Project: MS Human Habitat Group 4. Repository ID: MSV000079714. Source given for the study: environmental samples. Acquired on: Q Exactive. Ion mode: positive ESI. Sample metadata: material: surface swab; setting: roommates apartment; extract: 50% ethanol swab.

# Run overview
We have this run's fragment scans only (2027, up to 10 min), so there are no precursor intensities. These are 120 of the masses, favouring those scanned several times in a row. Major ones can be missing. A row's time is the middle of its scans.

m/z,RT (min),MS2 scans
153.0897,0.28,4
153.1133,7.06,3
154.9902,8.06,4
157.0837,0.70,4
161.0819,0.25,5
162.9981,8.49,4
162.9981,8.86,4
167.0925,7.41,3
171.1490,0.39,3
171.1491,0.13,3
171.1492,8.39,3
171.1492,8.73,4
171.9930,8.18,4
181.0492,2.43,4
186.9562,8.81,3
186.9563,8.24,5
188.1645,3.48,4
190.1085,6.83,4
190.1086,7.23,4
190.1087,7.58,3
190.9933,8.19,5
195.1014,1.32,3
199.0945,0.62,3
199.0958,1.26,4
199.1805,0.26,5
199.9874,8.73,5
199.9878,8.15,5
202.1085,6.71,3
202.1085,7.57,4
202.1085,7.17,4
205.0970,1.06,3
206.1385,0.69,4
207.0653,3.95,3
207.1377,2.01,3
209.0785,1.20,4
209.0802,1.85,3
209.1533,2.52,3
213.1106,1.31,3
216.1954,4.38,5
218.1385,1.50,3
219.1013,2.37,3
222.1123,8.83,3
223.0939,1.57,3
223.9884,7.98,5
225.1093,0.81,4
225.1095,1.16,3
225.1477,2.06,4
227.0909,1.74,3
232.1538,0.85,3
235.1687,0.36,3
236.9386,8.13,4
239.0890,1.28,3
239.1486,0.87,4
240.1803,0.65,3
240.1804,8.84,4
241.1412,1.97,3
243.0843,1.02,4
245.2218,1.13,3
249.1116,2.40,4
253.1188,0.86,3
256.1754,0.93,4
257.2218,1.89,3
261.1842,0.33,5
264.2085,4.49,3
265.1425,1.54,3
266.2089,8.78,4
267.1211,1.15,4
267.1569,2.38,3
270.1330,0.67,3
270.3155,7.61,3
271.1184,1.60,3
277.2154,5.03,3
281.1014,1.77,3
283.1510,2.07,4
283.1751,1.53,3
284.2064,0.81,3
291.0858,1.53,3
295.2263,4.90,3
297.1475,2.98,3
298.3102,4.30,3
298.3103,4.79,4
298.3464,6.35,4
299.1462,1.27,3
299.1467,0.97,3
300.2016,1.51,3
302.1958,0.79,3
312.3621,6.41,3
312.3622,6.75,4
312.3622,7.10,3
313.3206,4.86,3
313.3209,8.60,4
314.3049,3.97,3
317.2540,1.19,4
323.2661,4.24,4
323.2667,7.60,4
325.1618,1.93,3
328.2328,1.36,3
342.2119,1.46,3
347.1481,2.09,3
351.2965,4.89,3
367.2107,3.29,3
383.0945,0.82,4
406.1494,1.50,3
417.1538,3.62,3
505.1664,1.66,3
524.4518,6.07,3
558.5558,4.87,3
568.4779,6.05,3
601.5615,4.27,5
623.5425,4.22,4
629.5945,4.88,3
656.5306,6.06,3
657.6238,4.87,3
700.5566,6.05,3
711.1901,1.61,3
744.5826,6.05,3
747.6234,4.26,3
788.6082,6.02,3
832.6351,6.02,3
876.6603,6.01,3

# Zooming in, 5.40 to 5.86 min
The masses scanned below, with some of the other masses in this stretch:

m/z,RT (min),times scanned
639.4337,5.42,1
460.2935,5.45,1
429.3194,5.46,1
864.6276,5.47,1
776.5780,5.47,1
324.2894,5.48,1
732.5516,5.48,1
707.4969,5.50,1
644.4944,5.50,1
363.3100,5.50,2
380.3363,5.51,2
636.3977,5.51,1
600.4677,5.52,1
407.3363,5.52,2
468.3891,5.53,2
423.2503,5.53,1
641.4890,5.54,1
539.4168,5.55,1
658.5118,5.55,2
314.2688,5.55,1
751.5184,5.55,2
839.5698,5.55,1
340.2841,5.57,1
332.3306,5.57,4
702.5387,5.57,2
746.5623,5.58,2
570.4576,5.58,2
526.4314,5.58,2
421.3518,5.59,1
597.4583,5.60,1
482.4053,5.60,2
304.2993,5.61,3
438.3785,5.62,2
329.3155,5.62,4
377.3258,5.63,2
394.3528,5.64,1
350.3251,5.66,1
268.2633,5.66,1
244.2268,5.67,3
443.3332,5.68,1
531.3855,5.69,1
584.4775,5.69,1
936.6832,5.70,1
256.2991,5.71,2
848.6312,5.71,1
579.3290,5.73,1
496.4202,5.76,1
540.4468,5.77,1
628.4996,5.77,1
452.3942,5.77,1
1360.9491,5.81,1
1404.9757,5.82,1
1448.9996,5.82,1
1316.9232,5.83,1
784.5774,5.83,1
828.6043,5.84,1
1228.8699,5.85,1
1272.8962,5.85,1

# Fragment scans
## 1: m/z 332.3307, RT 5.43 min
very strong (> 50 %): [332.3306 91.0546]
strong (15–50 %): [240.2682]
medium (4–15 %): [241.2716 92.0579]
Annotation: Benzyl-dimethyl-tetradecylammonium, CCCCCCCCCCCCCC[N+](C)(C)Cc1ccccc1 or a close isomer (C23H42N, [M]+).
Structure candidates for C23H42N [M]+, most likely first: Benzyl-dimethyl-tetradecylammonium, CCCCCCCCCCCCCC[N+](C)(C)Cc1ccccc1 48% | not listed 52%

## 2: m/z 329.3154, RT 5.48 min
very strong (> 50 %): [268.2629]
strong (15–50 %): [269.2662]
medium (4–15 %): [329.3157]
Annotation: Tentatively N,N-dimethyl-3-(tetradecanoylamino)propan-1-amine oxide, CCCCCCCCCCCCCC(=O)NCCC[N+](C)(C)[O-] or a related isomer (C19H40N2O2, [M+H]+).

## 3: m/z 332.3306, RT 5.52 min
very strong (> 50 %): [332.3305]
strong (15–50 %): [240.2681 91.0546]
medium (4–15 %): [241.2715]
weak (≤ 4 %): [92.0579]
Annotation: Benzyl-dimethyl-tetradecylammonium, CCCCCCCCCCCCCC[N+](C)(C)Cc1ccccc1 or a close isomer (C23H42N, [M]+). Likely class: Benzene and substituted derivatives.
Structure candidates for C23H42N [M]+, most likely first: Benzyl-dimethyl-tetradecylammonium, CCCCCCCCCCCCCC[N+](C)(C)Cc1ccccc1 48% | not listed 52%

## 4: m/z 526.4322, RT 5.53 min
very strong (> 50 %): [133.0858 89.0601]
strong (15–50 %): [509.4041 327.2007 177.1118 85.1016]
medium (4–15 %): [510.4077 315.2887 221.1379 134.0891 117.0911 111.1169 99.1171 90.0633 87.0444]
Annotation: Ion C27H60NO8+, likely [M+NH4]+ of C27H56O8; structure open. Likely class: Organooxygen compounds.
Structure candidates for C27H56O8 [M+NH4]+, most likely first: CCCCCCCCCCCCCOCCOCCOCCOCCOCCOCCOCCO 19% | CCCCCCCCCCCC(C)OCCOCCOCCOCCOCCOCCOCCO (in silico) 10% | not listed 71%

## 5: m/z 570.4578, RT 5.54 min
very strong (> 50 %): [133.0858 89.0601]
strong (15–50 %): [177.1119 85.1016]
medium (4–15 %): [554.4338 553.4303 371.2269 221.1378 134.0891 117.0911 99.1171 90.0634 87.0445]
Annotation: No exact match. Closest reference: Polidocanol, CCCCCCCCCCCCOCCOCCOCCOCCOCCOCCOCCOCCOCCO ([M+NH4]+ 600.4681), shifted by -30.0106 (-CH2O). 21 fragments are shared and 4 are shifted. Formula C29H60O9, [M+NH4]+. The link is tentative.

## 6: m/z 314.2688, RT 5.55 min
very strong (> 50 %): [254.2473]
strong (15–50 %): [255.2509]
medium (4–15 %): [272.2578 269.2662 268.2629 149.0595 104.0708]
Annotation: Ion formula C18H36NO3+; adduct and structure open.

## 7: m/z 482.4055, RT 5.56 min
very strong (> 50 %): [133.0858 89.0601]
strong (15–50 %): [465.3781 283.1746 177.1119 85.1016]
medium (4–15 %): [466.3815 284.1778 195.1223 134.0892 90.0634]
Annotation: Ion C25H56NO7+, likely [M+NH4]+ of C25H52O7; structure open.

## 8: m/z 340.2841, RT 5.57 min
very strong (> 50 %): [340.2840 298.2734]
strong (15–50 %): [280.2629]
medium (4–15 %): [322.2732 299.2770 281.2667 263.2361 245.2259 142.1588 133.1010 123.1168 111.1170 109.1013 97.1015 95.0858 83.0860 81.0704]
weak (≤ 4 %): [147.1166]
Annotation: Ion C20H38NO3+, likely [M+H]+ of C20H37NO3; structure open.

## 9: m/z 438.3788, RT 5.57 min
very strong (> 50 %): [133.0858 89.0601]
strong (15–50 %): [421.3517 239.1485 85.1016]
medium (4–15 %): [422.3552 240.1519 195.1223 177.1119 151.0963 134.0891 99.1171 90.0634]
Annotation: Ion C23H52NO6+, likely [M+NH4]+ of C23H48O6; structure open.

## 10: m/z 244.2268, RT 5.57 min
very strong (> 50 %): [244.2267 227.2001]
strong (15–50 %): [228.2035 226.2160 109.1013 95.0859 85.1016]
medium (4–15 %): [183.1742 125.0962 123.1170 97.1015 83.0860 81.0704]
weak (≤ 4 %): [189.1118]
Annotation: Tentatively N-(3-hydroxypropyl)undecanamide, CCCCCCCCCCC(=O)NCCCO or a related isomer (C14H29NO2, [M+H]+). Likely class: Organonitrogen compounds.

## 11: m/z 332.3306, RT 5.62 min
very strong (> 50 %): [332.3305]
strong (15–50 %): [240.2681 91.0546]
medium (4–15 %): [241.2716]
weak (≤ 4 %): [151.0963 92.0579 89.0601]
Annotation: Benzyl-dimethyl-tetradecylammonium, CCCCCCCCCCCCCC[N+](C)(C)Cc1ccccc1 or a close isomer (C23H42N, [M]+). Likely class: Benzene and substituted derivatives.

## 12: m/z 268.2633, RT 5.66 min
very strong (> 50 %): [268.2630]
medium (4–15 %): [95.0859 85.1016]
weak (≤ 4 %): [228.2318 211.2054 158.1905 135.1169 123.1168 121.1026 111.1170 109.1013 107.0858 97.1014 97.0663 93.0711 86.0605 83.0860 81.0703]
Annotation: Ion formula C17H34NO+; adduct and structure open. May be an in-source fragment.

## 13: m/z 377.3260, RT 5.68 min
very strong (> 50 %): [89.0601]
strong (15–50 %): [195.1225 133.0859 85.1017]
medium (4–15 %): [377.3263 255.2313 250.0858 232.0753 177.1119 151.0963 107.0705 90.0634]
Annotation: Ion C21H45O5+, likely [M+H]+ of C21H44O5; structure open.
Structure candidates for C21H44O5 [M+H]+, most likely first: 2-[2-[2-(2-tridecoxyethoxy)ethoxy]ethoxy]ethanol, CCCCCCCCCCCCCOCCOCCOCCOCCO 43% | 2-[2-[2-[2-(11-methyldodecoxy)ethoxy]ethoxy]ethoxy]ethanol, CC(C)CCCCCCCCCCOCCOCCOCCOCCO 5% | not listed 52%

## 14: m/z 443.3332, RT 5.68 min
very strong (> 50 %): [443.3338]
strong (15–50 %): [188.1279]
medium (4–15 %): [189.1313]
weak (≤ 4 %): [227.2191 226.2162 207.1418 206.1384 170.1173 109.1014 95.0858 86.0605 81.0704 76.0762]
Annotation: Elutes with scan 9, and the two masses fit one molecule, C23H48O6, as [M+NH4]+ there and [M+Na]+ here. That would make the ion C23H48NaO6+.

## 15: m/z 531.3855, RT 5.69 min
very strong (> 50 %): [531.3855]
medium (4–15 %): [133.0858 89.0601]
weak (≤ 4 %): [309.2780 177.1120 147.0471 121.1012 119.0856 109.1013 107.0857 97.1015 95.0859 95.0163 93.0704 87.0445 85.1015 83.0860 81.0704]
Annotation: Ion C27H56NaO8+, likely [M+Na]+ of C27H56O8; structure open. Another ion of the same compound would help confirm this.

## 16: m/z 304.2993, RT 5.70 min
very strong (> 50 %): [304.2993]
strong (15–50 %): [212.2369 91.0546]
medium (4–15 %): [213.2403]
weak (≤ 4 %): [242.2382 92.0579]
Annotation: Benzododecinium, CCCCCCCCCCCC[N+](C)(C)Cc1ccccc1 or a close isomer (C21H38N, [M]+).

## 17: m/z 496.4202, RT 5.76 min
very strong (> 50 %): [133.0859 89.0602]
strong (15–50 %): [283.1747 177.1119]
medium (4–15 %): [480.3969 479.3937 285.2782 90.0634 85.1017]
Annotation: Ion C26H58NO7+, likely [M+NH4]+ of C26H54O7; structure open.

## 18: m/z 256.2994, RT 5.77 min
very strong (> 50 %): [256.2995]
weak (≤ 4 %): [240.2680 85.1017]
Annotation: Ion formula C17H38N+; adduct and structure open.

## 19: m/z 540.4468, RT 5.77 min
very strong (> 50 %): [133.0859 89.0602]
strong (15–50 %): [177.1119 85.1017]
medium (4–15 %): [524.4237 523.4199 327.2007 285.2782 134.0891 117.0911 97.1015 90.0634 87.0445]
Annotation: Tentatively CCCCCCCCCCCCCCOCCOCCOCCOCCOCCOCCOCCO or a related isomer (C28H58O8, [M+NH4]+).

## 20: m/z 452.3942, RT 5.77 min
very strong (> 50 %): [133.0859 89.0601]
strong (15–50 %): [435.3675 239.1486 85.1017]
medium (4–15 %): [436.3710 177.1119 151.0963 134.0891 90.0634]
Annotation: Tentatively CCCCCCCCCCCCCCOCCOCCOCCOCCOCCO or a related isomer (C24H50O6, [M+NH4]+).

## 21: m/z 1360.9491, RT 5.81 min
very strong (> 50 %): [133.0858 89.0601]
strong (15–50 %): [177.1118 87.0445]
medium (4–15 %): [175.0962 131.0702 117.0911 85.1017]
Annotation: Ion C66H138NO26+, likely [M+NH4]+ of C66H134O26; structure open.
Structure candidates for C66H134O26 [M+NH4]+, most likely first: CCCCCCCCCCCCCCCCOCCOCCOCCOCCOCCOCCOCCOCCOCCOCCOCCOCCOCCOCCOCCOCCOCCOCCOCCOCCOCCOCCOCCOCCOCCO 48% | not listed 52%

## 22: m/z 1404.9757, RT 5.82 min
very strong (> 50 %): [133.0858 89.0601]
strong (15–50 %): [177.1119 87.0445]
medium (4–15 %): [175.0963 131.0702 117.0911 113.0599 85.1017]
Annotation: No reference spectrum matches. No confident formula. Small ions: 133.0858 C6H13O3+, 117.0911 C6H13O2+, 89.0601 C4H9O2+, 87.0445 C4H7O2+, 85.1017 C6H13+. Possible markers: 133.0858 (polyethylene glycol unit), 89.0601 (polyethylene glycol unit).

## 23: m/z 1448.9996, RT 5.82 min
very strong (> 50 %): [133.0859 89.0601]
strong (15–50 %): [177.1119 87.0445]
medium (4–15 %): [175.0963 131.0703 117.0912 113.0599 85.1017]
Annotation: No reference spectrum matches. No confident formula. Small ions: 133.0859 C6H13O3+, 117.0912 C6H13O2+, 89.0601 C4H9O2+, 87.0445 C4H7O2+, 85.1017 C6H13+. Possible markers: 133.0859 (polyethylene glycol unit), 89.0601 (polyethylene glycol unit).

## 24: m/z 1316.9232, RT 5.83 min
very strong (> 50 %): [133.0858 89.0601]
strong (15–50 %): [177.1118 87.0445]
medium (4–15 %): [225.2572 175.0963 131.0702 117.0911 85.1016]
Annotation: Tentatively CCCCCCCCCCCCCCCCOCCOCCOCCOCCOCCOCCOCCOCCOCCOCCOCCOCCOCCOCCOCCOCCOCCOCCOCCOCCOCCOCCOCCOCCO or a related isomer (C64H130O25, [M+NH4]+).

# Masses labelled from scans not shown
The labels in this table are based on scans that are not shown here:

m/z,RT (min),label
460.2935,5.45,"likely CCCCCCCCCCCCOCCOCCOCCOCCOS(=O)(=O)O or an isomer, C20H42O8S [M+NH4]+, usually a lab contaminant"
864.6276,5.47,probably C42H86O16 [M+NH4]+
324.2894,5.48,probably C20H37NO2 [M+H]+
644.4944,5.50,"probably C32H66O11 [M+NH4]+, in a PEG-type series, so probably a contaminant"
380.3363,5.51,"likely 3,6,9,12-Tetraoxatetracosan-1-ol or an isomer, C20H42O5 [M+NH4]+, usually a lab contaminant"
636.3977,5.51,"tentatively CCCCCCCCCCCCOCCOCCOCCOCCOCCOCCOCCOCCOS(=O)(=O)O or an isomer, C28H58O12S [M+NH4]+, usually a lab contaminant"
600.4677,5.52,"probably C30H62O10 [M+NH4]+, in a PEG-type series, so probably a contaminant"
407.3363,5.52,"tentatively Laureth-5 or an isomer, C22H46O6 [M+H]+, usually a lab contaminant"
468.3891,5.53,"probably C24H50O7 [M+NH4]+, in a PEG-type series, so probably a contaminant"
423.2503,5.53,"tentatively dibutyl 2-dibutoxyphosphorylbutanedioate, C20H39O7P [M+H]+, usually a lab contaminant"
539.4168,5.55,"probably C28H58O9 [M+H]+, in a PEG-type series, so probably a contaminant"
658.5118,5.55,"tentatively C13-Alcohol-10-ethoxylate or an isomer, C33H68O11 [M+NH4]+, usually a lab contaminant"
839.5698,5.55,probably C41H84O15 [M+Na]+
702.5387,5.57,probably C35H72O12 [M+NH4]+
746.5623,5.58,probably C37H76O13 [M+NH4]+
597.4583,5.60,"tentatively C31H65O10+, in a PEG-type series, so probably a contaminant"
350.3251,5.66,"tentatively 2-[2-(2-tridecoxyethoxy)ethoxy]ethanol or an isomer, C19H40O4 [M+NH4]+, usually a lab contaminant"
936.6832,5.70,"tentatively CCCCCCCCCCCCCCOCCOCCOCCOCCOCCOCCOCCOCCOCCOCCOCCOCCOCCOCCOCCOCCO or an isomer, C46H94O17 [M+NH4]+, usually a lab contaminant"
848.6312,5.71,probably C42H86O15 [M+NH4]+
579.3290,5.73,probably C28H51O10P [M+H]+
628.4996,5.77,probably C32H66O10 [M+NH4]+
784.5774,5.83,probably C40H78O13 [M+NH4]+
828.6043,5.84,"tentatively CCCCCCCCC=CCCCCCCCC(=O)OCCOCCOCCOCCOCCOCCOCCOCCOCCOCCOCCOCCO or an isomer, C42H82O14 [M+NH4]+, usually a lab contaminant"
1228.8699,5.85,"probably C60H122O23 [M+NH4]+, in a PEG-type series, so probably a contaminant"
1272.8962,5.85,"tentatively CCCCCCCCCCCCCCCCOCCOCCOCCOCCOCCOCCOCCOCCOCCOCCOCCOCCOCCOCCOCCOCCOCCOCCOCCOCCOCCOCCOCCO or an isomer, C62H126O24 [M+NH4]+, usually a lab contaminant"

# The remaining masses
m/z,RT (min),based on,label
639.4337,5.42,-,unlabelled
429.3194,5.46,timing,"probably [M+Na]+ of the molecule that gives 407.3363 (tentatively Laureth-5 or an isomer), usually a lab contaminant"
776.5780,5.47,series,"likely a PEG-type polymer or detergent, in a series 44.026 Da apart in neutral mass"
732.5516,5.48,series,"likely a PEG-type polymer or detergent, in a series 44.026 Da apart in neutral mass"
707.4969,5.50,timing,probably [M+Na]+ of the molecule that gives 702.5387 (C35H72O12)
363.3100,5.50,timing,"probably [M+H]+ of the molecule that gives 380.3363 (likely 3,6,9,12-Tetraoxatetracosan-1-ol or an isomer), usually a lab contaminant"
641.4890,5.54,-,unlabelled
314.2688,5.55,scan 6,C18H36NO3+
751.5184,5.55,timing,probably [M+Na]+ of the molecule that gives 746.5623 (C37H76O13)
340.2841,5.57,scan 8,probably C20H37NO3 [M+H]+
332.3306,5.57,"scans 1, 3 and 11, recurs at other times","Benzyl-dimethyl-tetradecylammonium or an isomer, C23H42N [M]+, usually a lab contaminant (perhaps background, or a peak's tail)"
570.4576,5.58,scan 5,"probably C29H60O9 [M+NH4]+, in a PEG-type series, so probably a contaminant"
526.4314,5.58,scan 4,"probably C27H56O8 [M+NH4]+, in a PEG-type series, so probably a contaminant"
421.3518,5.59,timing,"probably [M+H]+ of the molecule that gives 438.3785 (C23H48O6), in a PEG-type series, so probably a contaminant"
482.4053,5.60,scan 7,"probably C25H52O7 [M+NH4]+, in a PEG-type series, so probably a contaminant"
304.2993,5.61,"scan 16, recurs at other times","Benzododecinium or an isomer, C21H38N [M]+, usually a lab contaminant (perhaps background, or a peak's tail)"
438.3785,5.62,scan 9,"probably C23H48O6 [M+NH4]+, in a PEG-type series, so probably a contaminant"
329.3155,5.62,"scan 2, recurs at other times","tentatively N,N-dimethyl-3-(tetradecanoylamino)propan-1-amine oxide or an isomer, C19H40N2O2 [M+H]+, usually a lab contaminant (perhaps background, or a peak's tail)"
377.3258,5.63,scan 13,"probably C21H44O5 [M+H]+, in a PEG-type series, so probably a contaminant"
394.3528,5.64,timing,"probably [M+NH4]+ of the molecule that gives 377.3258 (C21H44O5), in a PEG-type series, so probably a contaminant"
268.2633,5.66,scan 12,probably C17H34NO+
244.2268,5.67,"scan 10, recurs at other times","tentatively N-(3-hydroxypropyl)undecanamide or an isomer, C14H29NO2 [M+H]+ (perhaps background, or a peak's tail)"
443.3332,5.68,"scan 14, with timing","probably [M+Na]+ of the molecule that gives 438.3785 (C23H48O6), in a PEG-type series, so probably a contaminant"
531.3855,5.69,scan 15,probably C27H56O8 [M+Na]+
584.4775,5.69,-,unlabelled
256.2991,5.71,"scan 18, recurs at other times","C17H38N+ (perhaps background, or a peak's tail)"
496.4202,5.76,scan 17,"probably C26H54O7 [M+NH4]+, in a PEG-type series, so probably a contaminant"
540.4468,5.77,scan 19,"tentatively CCCCCCCCCCCCCCOCCOCCOCCOCCOCCOCCOCCO or an isomer, C28H58O8 [M+NH4]+, usually a lab contaminant"
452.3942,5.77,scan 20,"tentatively CCCCCCCCCCCCCCOCCOCCOCCOCCOCCO or an isomer, C24H50O6 [M+NH4]+, usually a lab contaminant"
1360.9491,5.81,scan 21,"probably C66H134O26 [M+NH4]+, in a PEG-type series, so probably a contaminant"
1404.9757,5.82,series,"likely a PEG-type polymer or detergent, in a series 44.026 Da apart in neutral mass"
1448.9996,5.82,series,"likely a PEG-type polymer or detergent, in a series 44.026 Da apart in neutral mass"
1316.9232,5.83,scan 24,"tentatively CCCCCCCCCCCCCCCCOCCOCCOCCOCCOCCOCCOCCOCCOCCOCCOCCOCCOCCOCCOCCOCCOCCOCCOCCOCCOCCOCCOCCOCCO or an isomer, C64H130O25 [M+NH4]+, usually a lab contaminant"

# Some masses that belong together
- At 5.51 min, 2 masses probably come from one molecule, likely 3,6,9,12-Tetraoxatetracosan-1-ol or an isomer (C20H42O5), usually a lab contaminant: 380.3363 [M+NH4]+ and 363.3100 [M+H]+.
- At 5.52 min, 2 masses probably come from one molecule, tentatively Laureth-5 or an isomer (C22H46O6), usually a lab contaminant: 407.3363 [M+H]+ and 429.3194 [M+Na]+.
- At 5.57 min, 2 masses probably come from one molecule, C35H72O12: 702.5387 [M+NH4]+ and 707.4969 [M+Na]+.
- At 5.58 min, 2 masses probably come from one molecule, C37H76O13: 746.5623 [M+NH4]+ and 751.5184 [M+Na]+.
- At 5.62 min, 3 masses probably come from one molecule, C23H48O6, in a PEG-type series, so probably a contaminant: 438.3785 [M+NH4]+, 421.3518 [M+H]+ and 443.3332 [M+Na]+.
- At 5.63 min, 2 masses probably come from one molecule, C21H44O5, in a PEG-type series, so probably a contaminant: 377.3258 [M+H]+ and 394.3528 [M+NH4]+.